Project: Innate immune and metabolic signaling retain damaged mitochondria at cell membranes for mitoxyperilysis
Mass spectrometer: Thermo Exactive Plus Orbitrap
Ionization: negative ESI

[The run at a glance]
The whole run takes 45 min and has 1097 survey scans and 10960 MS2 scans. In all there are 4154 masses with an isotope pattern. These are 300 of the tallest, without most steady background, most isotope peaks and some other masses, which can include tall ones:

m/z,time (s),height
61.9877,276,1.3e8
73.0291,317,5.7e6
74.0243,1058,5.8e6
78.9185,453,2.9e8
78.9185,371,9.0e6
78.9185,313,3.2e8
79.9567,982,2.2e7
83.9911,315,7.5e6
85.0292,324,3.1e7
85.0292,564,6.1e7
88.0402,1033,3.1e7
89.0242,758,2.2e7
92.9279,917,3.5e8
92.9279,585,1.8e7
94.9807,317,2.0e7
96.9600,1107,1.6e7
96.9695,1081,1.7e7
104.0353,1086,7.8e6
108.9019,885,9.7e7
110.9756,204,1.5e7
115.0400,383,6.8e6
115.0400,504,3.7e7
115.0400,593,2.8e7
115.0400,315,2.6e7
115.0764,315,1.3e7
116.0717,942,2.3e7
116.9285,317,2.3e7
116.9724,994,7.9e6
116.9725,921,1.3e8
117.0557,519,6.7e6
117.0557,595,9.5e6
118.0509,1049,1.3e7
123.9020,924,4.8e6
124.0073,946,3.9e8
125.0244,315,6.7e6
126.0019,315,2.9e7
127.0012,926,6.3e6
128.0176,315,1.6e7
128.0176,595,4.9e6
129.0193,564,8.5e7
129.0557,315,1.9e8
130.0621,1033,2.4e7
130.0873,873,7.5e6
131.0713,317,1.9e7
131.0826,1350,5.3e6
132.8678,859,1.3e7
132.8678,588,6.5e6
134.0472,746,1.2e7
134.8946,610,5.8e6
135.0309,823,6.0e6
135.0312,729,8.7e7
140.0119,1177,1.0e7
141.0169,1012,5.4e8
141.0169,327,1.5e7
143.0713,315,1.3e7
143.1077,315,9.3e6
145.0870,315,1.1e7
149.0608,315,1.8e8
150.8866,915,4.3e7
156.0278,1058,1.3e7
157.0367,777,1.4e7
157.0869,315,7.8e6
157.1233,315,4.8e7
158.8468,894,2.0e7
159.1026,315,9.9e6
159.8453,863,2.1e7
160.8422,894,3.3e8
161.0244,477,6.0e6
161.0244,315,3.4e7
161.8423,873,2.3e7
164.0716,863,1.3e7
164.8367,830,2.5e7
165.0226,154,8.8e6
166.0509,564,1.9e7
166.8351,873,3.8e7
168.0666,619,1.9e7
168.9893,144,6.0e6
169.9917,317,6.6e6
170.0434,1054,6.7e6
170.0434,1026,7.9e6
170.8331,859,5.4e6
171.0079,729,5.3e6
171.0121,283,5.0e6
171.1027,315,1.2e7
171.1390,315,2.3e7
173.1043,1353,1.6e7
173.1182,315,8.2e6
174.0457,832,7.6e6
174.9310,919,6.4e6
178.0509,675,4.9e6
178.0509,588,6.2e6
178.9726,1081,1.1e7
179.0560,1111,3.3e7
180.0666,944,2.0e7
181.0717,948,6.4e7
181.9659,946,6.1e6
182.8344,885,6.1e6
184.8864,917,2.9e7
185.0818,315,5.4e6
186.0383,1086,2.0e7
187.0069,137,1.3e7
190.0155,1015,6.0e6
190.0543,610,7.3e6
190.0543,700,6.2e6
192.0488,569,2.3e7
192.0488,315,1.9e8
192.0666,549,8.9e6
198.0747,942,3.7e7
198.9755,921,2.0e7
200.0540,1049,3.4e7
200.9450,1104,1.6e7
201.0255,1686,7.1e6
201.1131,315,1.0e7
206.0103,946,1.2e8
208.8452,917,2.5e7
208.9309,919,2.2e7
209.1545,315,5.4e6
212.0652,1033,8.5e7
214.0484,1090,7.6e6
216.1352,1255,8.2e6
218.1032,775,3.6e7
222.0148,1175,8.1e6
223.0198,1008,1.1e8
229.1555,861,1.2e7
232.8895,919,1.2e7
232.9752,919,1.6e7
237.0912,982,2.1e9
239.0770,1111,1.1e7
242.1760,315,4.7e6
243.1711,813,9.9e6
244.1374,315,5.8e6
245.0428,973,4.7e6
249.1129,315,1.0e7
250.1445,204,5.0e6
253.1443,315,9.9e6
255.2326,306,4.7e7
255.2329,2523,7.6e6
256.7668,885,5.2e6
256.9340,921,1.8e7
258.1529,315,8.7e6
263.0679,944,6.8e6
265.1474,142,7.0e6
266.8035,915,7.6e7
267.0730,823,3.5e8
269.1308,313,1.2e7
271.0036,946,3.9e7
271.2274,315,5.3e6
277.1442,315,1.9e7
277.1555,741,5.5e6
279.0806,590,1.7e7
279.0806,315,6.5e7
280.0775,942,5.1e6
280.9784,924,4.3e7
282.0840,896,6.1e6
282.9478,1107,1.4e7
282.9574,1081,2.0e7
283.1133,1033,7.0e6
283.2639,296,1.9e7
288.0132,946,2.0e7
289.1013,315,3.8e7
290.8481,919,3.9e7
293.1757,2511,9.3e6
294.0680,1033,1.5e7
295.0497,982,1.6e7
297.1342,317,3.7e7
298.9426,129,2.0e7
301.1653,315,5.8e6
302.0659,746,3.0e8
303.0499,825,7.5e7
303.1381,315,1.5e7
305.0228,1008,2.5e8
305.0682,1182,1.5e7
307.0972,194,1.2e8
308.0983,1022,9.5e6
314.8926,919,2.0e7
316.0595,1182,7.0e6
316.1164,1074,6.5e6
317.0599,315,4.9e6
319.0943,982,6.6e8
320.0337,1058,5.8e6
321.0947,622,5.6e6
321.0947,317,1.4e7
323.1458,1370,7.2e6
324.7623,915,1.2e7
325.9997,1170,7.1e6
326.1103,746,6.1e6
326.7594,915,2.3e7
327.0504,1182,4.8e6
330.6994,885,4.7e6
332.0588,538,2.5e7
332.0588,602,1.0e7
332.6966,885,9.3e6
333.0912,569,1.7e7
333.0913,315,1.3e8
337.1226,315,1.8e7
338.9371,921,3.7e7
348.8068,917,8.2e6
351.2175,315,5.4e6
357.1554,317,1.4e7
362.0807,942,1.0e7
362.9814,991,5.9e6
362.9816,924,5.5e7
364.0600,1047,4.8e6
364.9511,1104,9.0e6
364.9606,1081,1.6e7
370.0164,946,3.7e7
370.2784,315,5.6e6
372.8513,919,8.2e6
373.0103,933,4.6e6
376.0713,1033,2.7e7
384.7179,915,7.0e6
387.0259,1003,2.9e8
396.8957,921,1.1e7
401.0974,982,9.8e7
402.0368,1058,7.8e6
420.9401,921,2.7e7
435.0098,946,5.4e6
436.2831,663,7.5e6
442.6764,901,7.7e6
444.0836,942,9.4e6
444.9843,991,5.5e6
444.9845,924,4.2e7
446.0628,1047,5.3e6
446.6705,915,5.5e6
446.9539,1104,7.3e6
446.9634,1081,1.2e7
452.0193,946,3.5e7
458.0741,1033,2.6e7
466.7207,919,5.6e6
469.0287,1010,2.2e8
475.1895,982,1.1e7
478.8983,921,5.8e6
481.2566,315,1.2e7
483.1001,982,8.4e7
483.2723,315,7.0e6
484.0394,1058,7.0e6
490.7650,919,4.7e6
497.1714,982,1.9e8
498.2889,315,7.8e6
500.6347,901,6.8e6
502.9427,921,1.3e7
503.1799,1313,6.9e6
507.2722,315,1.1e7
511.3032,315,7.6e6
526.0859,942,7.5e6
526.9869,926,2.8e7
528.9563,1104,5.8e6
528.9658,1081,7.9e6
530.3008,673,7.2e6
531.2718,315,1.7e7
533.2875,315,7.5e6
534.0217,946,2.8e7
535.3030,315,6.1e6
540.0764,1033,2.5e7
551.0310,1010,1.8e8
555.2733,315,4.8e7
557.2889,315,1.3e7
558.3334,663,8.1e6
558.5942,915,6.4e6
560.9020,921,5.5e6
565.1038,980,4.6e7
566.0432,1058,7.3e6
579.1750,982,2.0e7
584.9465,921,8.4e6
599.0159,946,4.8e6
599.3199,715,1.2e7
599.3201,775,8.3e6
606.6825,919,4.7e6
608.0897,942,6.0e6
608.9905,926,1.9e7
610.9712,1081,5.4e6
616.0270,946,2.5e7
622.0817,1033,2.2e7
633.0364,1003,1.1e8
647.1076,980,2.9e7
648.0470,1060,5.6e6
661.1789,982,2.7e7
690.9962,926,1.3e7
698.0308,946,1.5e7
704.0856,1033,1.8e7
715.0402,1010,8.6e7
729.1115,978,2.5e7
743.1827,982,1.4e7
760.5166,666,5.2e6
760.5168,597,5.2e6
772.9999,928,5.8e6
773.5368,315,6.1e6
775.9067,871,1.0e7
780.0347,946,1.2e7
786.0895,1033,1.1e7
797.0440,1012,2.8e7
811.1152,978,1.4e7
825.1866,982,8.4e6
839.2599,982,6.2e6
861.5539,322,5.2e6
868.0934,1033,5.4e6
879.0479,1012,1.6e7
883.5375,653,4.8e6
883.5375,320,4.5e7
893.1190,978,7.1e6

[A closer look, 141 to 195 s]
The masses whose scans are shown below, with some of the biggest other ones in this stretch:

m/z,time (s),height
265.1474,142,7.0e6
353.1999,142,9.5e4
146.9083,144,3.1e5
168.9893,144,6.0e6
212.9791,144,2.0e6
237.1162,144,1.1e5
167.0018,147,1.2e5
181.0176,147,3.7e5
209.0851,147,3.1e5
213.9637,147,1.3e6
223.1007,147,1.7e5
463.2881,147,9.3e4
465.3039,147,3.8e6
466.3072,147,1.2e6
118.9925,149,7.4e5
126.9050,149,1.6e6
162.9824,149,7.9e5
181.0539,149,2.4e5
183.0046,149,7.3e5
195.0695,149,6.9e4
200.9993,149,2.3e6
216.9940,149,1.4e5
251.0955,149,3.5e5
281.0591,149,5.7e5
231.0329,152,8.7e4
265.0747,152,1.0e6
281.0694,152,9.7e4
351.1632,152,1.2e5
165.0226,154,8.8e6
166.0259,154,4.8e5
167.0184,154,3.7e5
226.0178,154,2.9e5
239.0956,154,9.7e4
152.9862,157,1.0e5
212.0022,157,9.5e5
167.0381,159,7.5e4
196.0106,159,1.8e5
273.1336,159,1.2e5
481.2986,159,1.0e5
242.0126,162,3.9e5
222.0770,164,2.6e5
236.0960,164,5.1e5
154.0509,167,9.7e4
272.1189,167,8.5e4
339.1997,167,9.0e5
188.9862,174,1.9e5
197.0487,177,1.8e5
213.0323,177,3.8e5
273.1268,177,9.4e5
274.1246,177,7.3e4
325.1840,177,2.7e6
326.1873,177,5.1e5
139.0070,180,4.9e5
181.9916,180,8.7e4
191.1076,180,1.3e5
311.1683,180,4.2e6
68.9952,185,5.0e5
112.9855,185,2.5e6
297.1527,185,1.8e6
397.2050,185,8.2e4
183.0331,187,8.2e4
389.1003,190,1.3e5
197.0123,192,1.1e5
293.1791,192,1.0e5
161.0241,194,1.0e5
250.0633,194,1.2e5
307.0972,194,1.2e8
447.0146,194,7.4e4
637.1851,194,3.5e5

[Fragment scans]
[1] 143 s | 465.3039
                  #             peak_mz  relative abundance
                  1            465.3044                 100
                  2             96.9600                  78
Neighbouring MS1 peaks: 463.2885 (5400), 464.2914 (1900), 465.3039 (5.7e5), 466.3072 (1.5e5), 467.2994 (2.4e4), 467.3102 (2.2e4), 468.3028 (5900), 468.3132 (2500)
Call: [M-H]- of C27H46O4S; a weak lead is cholesterol sulfate, CC(C)CCCC(C)C1CCC2C3CC=C4CC(OS(=O)(=O)O)CCC4(C)C3CCC12C or something close to it. Class: Steroids and steroid derivatives. A better scan would help confirm this.
Chance of each structure for C27H46O4S [M-H]-:
43% cholesterol sulfate, CC(C)CCCC(C)C1CCC2C3CC=C4CC(OS(=O)(=O)O)CCC4(C)C3CCC12C
5% 5a-cholest-7-en-3b-ol sulfate, CC(C)CCCC(C)C1CCC2C3=CCC4CC(OS(=O)(=O)O)CCC4(C)C3CCC21C
3% CC(CCC(C)(C)C)C1CCC2C3CC=C4CC(OS(=O)(=O)O)CCC4(C)C3CCC12C
3% CC(C)CCCC(C)C1CCC2C3CC=C4C(OS(=O)(=O)O)CCCC4(C)C3CCC12C
46% not listed

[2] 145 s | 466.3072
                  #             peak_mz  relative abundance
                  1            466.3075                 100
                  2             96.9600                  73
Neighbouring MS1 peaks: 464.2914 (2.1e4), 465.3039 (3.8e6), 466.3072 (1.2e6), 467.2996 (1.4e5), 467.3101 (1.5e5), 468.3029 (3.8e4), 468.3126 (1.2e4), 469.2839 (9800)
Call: [M-H]- of C27H46O4S; probably cholesterol sulfate, CC(C)CCCC(C)C1CCC2C3CC=C4CC(OS(=O)(=O)O)CCC4(C)C3CCC12C or a near isomer. Class: Steroids and steroid derivatives. The selected precursor is its M+1 isotope peak.

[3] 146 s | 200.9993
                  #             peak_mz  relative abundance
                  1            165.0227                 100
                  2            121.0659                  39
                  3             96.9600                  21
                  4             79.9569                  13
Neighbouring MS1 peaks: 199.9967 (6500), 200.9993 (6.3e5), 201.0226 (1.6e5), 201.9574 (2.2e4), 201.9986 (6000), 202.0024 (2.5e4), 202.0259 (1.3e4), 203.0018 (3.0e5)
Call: C5H10ClO4S-; most likely C5H10O4S as [M+Cl]-. No structure assigned. Class: Organic sulfuric acids and derivatives. This ion alone may not settle the call.

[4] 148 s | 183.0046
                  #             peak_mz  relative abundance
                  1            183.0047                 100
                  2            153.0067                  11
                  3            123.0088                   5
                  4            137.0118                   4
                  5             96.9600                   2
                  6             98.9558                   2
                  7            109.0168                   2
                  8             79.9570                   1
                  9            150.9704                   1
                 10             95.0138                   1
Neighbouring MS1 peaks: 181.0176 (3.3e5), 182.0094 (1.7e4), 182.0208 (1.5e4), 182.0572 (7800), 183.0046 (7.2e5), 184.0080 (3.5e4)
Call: C6H3N2O5-; most likely C6H4N2O5 as [M-H]-. No structure assigned.

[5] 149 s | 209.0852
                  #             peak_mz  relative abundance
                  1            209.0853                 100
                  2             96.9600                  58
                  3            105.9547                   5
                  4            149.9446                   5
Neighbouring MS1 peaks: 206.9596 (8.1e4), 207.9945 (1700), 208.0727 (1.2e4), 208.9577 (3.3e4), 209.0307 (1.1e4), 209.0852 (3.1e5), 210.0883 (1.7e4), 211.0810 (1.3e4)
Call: C8H17O4S-; most likely C8H18O4S as [M-H]-. No structure assigned. Class: Organic sulfuric acids and derivatives.
Chance of each structure for C8H18O4S [M-H]-:
18% 2-methylheptyl hydrogen sulfate, CCCCCC(C)COS(=O)(=O)O
17% 2-Ethylhexyl sulfate, CCCCC(CC)COS(=O)(=O)O
6% 2-propylpentyl hydrogen sulfate, CCCC(CCC)COS(=O)(=O)O
4% 4-ethylhexyl hydrogen sulfate, CCC(CC)CCCOS(=O)(=O)O
55% not listed

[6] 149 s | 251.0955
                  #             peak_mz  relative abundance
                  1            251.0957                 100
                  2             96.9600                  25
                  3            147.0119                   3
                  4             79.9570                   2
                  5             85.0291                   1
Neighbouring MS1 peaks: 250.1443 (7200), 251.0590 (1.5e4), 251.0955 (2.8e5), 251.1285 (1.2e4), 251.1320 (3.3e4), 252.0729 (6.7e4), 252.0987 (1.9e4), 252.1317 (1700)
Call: Tentative composition C10H19O5S-.
Chance of each structure for C10H20O5S [M-H]-:
10% 9-oxodecan-4-yl hydrogen sulfate, CCCC(CCCCC(C)=O)OS(=O)(=O)O
90% not listed

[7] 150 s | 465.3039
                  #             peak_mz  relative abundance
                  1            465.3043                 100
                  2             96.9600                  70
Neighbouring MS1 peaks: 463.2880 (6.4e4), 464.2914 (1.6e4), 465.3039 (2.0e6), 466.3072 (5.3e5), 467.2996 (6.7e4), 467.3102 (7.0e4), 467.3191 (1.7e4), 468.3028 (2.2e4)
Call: [M-H]- of C27H46O4S; probably cholesterol sulfate, CC(C)CCCC(C)C1CCC2C3CC=C4CC(OS(=O)(=O)O)CCC4(C)C3CCC12C or a near isomer. Class: Steroids and steroid derivatives. A better scan would help confirm this.
Chance of each structure for C27H46O4S [M-H]-:
37% cholesterol sulfate, CC(C)CCCC(C)C1CCC2C3CC=C4CC(OS(=O)(=O)O)CCC4(C)C3CCC12C
9% CC(CCC(C)(C)C)C1CCC2C3CC=C4CC(OS(=O)(=O)O)CCC4(C)C3CCC12C
7% CC(C)CCCC(C)C1CC2C3CC=C4CC(OS(=O)(=O)O)CCC4(C)C3CCC2(C)C1
4% 5a-cholest-7-en-3b-ol sulfate, CC(C)CCCC(C)C1CCC2C3=CCC4CC(OS(=O)(=O)O)CCC4(C)C3CCC21C
3% CC(C)CCCC(C)C1CCC2C3CC=C4CCCC(OS(=O)(=O)O)C4(C)C3CCC12C
40% not listed

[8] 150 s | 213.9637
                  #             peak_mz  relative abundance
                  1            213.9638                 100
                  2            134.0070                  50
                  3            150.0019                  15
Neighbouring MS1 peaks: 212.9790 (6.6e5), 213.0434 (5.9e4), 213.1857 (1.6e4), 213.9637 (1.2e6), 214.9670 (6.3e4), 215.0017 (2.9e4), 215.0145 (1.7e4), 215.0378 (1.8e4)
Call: C7H4NO3S2-; most likely C7H5NO3S2 as [M-H]-. No structure assigned.
Chance of each structure for C7H5NO3S2 [M-H]-:
50% 2-Benzothiazolesulfonic acid, O=S(=O)(O)c1nc2ccccc2s1
50% not listed

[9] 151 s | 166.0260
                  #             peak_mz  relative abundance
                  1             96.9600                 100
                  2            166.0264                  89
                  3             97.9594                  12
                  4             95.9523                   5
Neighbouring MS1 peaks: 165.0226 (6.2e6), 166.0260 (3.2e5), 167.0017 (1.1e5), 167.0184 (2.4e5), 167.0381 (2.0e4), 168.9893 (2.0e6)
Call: C5H9O4S-; most likely C5H10O4S as [M-H]-. No structure assigned. Class: Organic sulfuric acids and derivatives. The selected precursor is its M+1 isotope peak.

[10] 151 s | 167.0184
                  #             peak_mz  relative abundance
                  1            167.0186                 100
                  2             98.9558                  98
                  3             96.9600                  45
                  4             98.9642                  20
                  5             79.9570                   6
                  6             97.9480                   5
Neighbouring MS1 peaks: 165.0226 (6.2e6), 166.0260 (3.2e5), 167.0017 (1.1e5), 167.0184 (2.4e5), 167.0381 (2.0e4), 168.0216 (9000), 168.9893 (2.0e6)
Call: Likely inorganic or metal-containing ion.

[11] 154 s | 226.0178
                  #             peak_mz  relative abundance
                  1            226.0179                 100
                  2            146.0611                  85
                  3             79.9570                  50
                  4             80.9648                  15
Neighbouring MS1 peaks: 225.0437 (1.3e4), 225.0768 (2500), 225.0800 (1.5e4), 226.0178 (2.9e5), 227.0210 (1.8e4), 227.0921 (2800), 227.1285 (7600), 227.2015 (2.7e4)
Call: C9H8NO4S-; most likely C9H9NO4S as [M-H]-. No structure assigned. Class: Organic sulfuric acids and derivatives.
Chance of each structure for C9H9NO4S [M-H]-:
8% (3-methyl-1H-indol-5-yl) hydrogen sulfate, Cc1c[nH]c2ccc(OS(=O)(=O)O)cc12
3% Cn1cc(OS(=O)(=O)O)c2ccccc21 (in silico)
89% not listed

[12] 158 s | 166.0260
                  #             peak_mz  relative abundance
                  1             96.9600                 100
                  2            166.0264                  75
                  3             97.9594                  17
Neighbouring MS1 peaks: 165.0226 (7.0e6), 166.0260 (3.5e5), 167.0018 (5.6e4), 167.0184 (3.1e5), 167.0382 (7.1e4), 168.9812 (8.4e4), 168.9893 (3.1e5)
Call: C5H9O4S-; most likely C5H10O4S as [M-H]-. No structure assigned. Class: Organic sulfuric acids and derivatives. The selected precursor is its M+1 isotope peak.

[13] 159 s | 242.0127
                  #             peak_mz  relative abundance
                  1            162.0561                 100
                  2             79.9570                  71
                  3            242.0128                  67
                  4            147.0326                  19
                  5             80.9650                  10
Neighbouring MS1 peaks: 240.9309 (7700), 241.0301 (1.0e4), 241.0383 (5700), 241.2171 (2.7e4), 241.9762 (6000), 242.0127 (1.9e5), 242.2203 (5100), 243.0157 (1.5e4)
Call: C9H8NO5S-; most likely C9H9NO5S as [M-H]-. No structure assigned. Class: Organic sulfuric acids and derivatives.
Chance of each structure for C9H9NO5S [M-H]-:
19% (6-methoxy-1H-indol-5-yl) hydrogen sulfate, COc1cc2[nH]ccc2cc1OS(=O)(=O)O
7% Cn1ccc2cc(OS(=O)(=O)O)c(O)cc21 (in silico)
74% not listed

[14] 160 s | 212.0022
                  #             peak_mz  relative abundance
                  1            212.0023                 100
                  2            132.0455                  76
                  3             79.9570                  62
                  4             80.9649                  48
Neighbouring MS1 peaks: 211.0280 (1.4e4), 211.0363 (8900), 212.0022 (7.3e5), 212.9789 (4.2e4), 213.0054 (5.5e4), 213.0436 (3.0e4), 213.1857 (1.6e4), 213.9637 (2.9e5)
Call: Tentatively Indoxyl sulfate, O=S(=O)(O)Oc1c[nH]c2ccccc12 (C8H7NO4S, [M-H]-). Class: Organic sulfuric acids and derivatives.
Chance of each structure for C8H7NO4S [M-H]-:
65% Indoxyl sulfate, O=S(=O)(O)Oc1c[nH]c2ccccc12
3% O=S(=O)(O)Oc1ccc2[nH]ccc2c1 (in silico)
32% not listed

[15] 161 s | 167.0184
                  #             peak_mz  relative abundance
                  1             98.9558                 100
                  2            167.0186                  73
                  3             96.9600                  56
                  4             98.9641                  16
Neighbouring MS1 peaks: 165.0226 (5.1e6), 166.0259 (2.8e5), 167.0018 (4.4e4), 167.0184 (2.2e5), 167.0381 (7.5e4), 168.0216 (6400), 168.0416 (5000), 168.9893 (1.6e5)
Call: Likely inorganic or metal-containing ion.

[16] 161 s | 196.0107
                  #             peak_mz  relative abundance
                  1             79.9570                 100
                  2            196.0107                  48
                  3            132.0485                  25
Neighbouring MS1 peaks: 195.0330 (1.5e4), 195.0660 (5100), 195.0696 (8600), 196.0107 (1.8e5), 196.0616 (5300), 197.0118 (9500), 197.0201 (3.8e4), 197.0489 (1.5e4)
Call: C5H10NO3S2-; most likely C5H11NO3S2 as [M-H]-. No structure assigned.

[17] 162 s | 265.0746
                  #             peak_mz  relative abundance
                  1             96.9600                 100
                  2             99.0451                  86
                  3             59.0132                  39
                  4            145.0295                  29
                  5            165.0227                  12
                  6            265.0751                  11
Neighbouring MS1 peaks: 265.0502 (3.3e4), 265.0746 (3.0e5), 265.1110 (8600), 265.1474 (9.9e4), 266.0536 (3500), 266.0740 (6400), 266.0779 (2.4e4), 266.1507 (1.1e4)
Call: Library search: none. Ranked ion formulas (unconfirmed): C10H17O6S- 0.78. The first would be C10H18O6S as [M-H]-. Small ions: 99.0451 C5H7O2-, 59.0132 C2H3O2-.

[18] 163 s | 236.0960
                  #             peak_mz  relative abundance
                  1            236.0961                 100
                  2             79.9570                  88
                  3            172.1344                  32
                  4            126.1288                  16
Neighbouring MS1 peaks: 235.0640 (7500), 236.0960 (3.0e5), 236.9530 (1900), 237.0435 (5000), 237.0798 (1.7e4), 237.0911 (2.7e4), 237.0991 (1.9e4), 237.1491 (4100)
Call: C9H18NO4S-; most likely C9H19NO4S as [M-H]-. No structure assigned.
Chance of each structure for C9H19NO4S [M-H]-:
11% (dibutylamino)-oxomethanesulfonic acid, CCCCN(CCCC)C(=O)S(=O)(=O)O
89% not listed

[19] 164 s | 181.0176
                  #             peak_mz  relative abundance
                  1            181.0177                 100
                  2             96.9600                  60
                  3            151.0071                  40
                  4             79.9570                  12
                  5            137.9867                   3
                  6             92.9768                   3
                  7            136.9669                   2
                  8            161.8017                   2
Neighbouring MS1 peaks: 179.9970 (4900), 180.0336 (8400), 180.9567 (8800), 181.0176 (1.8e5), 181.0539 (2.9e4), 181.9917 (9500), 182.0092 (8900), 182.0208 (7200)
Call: C5H9O5S-; most likely C5H10O5S as [M-H]-. No structure assigned. Class: Organic sulfuric acids and derivatives.
Chance of each structure for C5H10O5S [M-H]-:
11% CC1(COS(=O)(=O)O)COC1 (in silico)
7% (5-methyl-2,2-dioxo-1,3,2-dioxathian-5-yl)methanol, CC1(CO)COS(=O)(=O)OC1
82% not listed

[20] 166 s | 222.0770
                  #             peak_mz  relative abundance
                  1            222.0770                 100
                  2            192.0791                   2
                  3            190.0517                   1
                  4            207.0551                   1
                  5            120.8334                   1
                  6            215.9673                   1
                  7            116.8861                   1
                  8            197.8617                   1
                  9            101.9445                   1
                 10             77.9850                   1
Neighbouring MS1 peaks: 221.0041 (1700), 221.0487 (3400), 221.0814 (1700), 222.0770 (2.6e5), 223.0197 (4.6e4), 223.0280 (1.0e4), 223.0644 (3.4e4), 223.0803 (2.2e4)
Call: Tentative composition C11H12NO4-. A better scan would help confirm this.

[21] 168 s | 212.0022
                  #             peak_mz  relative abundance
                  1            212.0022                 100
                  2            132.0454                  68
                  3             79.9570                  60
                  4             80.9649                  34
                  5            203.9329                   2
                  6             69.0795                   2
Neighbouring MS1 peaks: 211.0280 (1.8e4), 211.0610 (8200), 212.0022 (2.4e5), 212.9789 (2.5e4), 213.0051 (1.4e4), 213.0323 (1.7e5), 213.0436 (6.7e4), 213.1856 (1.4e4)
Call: Tentatively Indoxyl sulfate, O=S(=O)(O)Oc1c[nH]c2ccccc12 (C8H7NO4S, [M-H]-). Class: Organic sulfuric acids and derivatives.
Chance of each structure for C8H7NO4S [M-H]-:
65% Indoxyl sulfate, O=S(=O)(O)Oc1c[nH]c2ccccc12
3% O=S(=O)(O)Oc1ccc2[nH]ccc2c1 (in silico)
32% not listed

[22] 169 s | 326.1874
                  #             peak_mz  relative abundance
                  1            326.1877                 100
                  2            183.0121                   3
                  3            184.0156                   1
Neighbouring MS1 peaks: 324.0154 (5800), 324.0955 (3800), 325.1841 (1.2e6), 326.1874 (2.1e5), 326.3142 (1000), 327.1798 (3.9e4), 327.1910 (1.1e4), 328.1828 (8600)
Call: C18H29O3S-; most likely C18H30O3S as [M-H]-. No structure assigned. Class: Benzene and substituted derivatives. The selected precursor is its M+1 isotope peak.

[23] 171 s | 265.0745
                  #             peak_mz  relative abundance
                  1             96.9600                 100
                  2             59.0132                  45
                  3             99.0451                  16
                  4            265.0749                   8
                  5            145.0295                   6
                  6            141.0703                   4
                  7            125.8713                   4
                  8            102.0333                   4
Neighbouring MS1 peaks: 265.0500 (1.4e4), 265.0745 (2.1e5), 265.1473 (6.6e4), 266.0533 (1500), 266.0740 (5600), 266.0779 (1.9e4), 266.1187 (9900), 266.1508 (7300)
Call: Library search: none. Ranked ion formulas (unconfirmed): C10H17O6S- 0.62. The first would be C10H18O6S as [M-H]-. Small ions: 99.0451 C5H7O2-, 59.0132 C2H3O2-.

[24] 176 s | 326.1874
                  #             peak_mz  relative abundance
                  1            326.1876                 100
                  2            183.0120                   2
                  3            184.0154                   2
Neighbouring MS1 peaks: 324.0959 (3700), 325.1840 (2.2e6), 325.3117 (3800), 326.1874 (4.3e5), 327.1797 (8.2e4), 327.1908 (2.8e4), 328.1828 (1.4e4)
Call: C18H29O3S-; most likely C18H30O3S as [M-H]-. No structure assigned. Class: Benzene and substituted derivatives. The selected precursor is its M+1 isotope peak.

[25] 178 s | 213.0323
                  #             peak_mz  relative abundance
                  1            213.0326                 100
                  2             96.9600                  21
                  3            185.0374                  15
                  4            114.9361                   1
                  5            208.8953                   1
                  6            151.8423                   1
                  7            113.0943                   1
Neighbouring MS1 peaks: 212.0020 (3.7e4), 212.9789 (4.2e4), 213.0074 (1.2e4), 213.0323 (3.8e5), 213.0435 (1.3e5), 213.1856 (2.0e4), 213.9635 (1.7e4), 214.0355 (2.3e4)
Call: Likely copper adduct ion: CuC8H15ONa-.

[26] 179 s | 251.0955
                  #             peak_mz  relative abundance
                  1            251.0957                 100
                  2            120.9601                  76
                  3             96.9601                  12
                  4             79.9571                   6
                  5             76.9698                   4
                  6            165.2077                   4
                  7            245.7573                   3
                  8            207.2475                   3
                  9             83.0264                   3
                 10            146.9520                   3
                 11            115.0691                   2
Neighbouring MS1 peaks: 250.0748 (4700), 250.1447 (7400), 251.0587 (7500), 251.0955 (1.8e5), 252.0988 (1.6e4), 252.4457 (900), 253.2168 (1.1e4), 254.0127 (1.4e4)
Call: C10H19O5S-; most likely C10H20O5S as [M-H]-. No structure assigned. Class: Organic sulfonic acids and derivatives.
Chance of each structure for C10H20O5S [M-H]-:
31% 2-octoxy-2-oxoethanesulfonic acid, CCCCCCCCOC(=O)CS(=O)(=O)O
6% 2-(6-methylheptoxy)-2-oxoethanesulfonic acid, CC(C)CCCCCOC(=O)CS(=O)(=O)O
5% CCCCC(CC)COC(=O)CS(=O)(=O)O (in silico)
58% not listed

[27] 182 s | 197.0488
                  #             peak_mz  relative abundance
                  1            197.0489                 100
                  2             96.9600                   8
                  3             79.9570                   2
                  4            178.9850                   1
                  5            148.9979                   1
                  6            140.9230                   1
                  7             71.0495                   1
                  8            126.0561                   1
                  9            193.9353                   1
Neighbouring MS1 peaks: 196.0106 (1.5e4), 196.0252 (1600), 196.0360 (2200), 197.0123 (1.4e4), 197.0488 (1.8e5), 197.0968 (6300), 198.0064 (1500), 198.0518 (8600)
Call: C6H13O5S-; most likely C6H14O5S as [M-H]-. No structure assigned. Class: Organic sulfuric acids and derivatives.
Chance of each structure for C6H14O5S [M-H]-:
14% 2-Butoxyethyl hydrogensulphate, CCCCOCCOS(=O)(=O)O
5% hexoxy hydrogen sulfate, CCCCCCOOS(=O)(=O)O
81% not listed

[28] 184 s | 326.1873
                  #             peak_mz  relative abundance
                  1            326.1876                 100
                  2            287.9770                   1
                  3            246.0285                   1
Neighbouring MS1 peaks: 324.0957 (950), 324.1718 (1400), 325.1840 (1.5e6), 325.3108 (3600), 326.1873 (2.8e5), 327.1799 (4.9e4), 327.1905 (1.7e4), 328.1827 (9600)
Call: The ion is C18H29O3S-. The selected precursor is its M+1 isotope peak.

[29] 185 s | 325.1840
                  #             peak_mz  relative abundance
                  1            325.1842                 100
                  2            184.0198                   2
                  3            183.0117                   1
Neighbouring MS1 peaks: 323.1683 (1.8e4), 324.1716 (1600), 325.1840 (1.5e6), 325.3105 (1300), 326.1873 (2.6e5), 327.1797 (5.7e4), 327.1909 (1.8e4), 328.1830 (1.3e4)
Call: [M-H]- of C18H30O3S; a weak lead is 4-dodecan-2-ylbenzenesulfonic acid, CCCCCCCCCCC(C)c1ccc(S(=O)(=O)O)cc1 or something close to it. Class: Benzene and substituted derivatives.
Chance of each structure for C18H30O3S [M-H]-:
38% 4-dodecan-2-ylbenzenesulfonic acid, CCCCCCCCCCC(C)c1ccc(S(=O)(=O)O)cc1
10% 4-dodecan-3-ylbenzenesulfonic acid, CCCCCCCCCC(CC)c1ccc(S(=O)(=O)O)cc1
52% not listed

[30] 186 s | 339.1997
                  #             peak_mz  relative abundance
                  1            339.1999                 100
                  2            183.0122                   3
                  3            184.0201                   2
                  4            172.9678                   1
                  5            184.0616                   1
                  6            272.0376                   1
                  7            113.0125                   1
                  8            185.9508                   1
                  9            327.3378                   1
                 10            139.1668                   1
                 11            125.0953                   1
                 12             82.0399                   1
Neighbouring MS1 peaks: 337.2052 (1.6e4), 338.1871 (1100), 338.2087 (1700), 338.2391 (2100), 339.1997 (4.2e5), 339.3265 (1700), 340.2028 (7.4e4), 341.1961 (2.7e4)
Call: Tentative composition C19H31O3S-.

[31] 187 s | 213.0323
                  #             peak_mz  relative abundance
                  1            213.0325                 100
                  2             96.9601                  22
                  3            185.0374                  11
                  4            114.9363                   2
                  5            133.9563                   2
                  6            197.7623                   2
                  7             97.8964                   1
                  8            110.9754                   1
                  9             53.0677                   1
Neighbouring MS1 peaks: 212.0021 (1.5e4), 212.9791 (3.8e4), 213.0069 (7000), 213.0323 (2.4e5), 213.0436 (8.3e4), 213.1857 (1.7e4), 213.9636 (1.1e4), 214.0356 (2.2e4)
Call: Likely copper adduct ion: CuC8H15ONa-.

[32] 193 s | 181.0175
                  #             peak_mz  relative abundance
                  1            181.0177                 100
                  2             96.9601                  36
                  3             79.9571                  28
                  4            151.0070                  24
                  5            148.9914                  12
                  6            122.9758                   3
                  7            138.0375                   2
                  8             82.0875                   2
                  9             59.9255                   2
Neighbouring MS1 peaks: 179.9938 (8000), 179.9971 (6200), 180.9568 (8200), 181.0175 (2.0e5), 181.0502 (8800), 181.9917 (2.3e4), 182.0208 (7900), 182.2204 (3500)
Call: C5H9O5S-; most likely C5H10O5S as [M-H]-. No structure assigned. Class: Organic sulfuric acids and derivatives.
Chance of each structure for C5H10O5S [M-H]-:
11% CC1(COS(=O)(=O)O)COC1 (in silico)
7% (5-methyl-2,2-dioxo-1,3,2-dioxathian-5-yl)methanol, CC1(CO)COS(=O)(=O)OC1
82% not listed

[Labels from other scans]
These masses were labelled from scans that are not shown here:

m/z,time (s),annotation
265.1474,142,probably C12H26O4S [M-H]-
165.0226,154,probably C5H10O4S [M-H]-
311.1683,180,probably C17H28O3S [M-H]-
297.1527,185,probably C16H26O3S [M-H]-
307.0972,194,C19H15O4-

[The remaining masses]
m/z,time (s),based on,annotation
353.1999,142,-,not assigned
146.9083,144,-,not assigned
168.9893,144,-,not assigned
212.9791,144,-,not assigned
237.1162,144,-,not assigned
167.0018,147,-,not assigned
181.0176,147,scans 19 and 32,probably C5H10O5S [M-H]-
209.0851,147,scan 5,probably C8H18O4S [M-H]-
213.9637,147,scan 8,probably C7H5NO3S2 [M-H]-
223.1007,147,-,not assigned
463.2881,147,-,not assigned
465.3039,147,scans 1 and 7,"likely cholesterol sulfate or an isomer, C27H46O4S [M-H]-"
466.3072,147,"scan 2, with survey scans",probably an isotope peak of 465.3039
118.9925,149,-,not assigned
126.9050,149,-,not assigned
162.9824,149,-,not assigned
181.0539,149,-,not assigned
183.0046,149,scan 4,probably C6H4N2O5 [M-H]-
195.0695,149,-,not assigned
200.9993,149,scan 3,probably C5H10O4S [M+Cl]-
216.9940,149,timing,probably [M+Cl]- of the molecule that gives 181.0176 (C5H10O5S)
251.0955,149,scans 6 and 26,probably C10H20O5S [M-H]-
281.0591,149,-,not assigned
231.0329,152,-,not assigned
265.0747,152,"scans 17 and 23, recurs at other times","not assigned (perhaps background, or a peak's tail)"
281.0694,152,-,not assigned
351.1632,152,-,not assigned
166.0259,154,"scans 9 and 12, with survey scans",probably an isotope peak of 165.0226
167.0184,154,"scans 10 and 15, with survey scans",probably an isotope peak of 165.0226
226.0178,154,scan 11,probably C9H9NO4S [M-H]-
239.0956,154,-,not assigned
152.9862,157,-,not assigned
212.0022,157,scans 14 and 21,"tentatively Indoxyl sulfate, C8H7NO4S [M-H]-"
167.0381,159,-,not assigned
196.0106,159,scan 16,probably C5H11NO3S2 [M-H]-
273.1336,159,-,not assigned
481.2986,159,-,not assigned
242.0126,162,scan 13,probably C9H9NO5S [M-H]-
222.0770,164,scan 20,tentatively C11H12NO4-
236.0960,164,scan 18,probably C9H19NO4S [M-H]-
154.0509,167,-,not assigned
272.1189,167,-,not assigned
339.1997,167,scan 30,tentatively C19H31O3S-
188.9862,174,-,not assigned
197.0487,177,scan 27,probably C6H14O5S [M-H]-
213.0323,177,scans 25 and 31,probably a copper adduct ion
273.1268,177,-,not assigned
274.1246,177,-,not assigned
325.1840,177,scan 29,"tentatively 4-dodecan-2-ylbenzenesulfonic acid or an isomer, C18H30O3S [M-H]-, usually a lab contaminant"
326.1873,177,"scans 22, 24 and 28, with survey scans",probably an isotope peak of 325.1840
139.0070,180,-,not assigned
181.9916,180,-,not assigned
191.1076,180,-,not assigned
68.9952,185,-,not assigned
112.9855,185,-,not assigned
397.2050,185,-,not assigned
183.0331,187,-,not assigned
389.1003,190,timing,probably [M-H+CH3COONa]- of the molecule that gives 307.0972 (C19H16O4)
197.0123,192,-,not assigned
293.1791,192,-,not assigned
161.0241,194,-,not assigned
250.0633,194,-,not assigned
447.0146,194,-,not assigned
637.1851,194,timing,probably [2M+Na-2H]- of the molecule that gives 307.0972 (C19H16O4)

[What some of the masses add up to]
- At 147 s, 2 masses probably come from one molecule, C5H10O5S: 181.0176 [M-H]- and 216.9940 [M+Cl]-.
- At 194 s, 3 masses probably come from one molecule, C19H16O4: 307.0972 [M-H]-, 389.1003 [M-H+CH3COONa]- and 637.1851 [2M+Na-2H]-.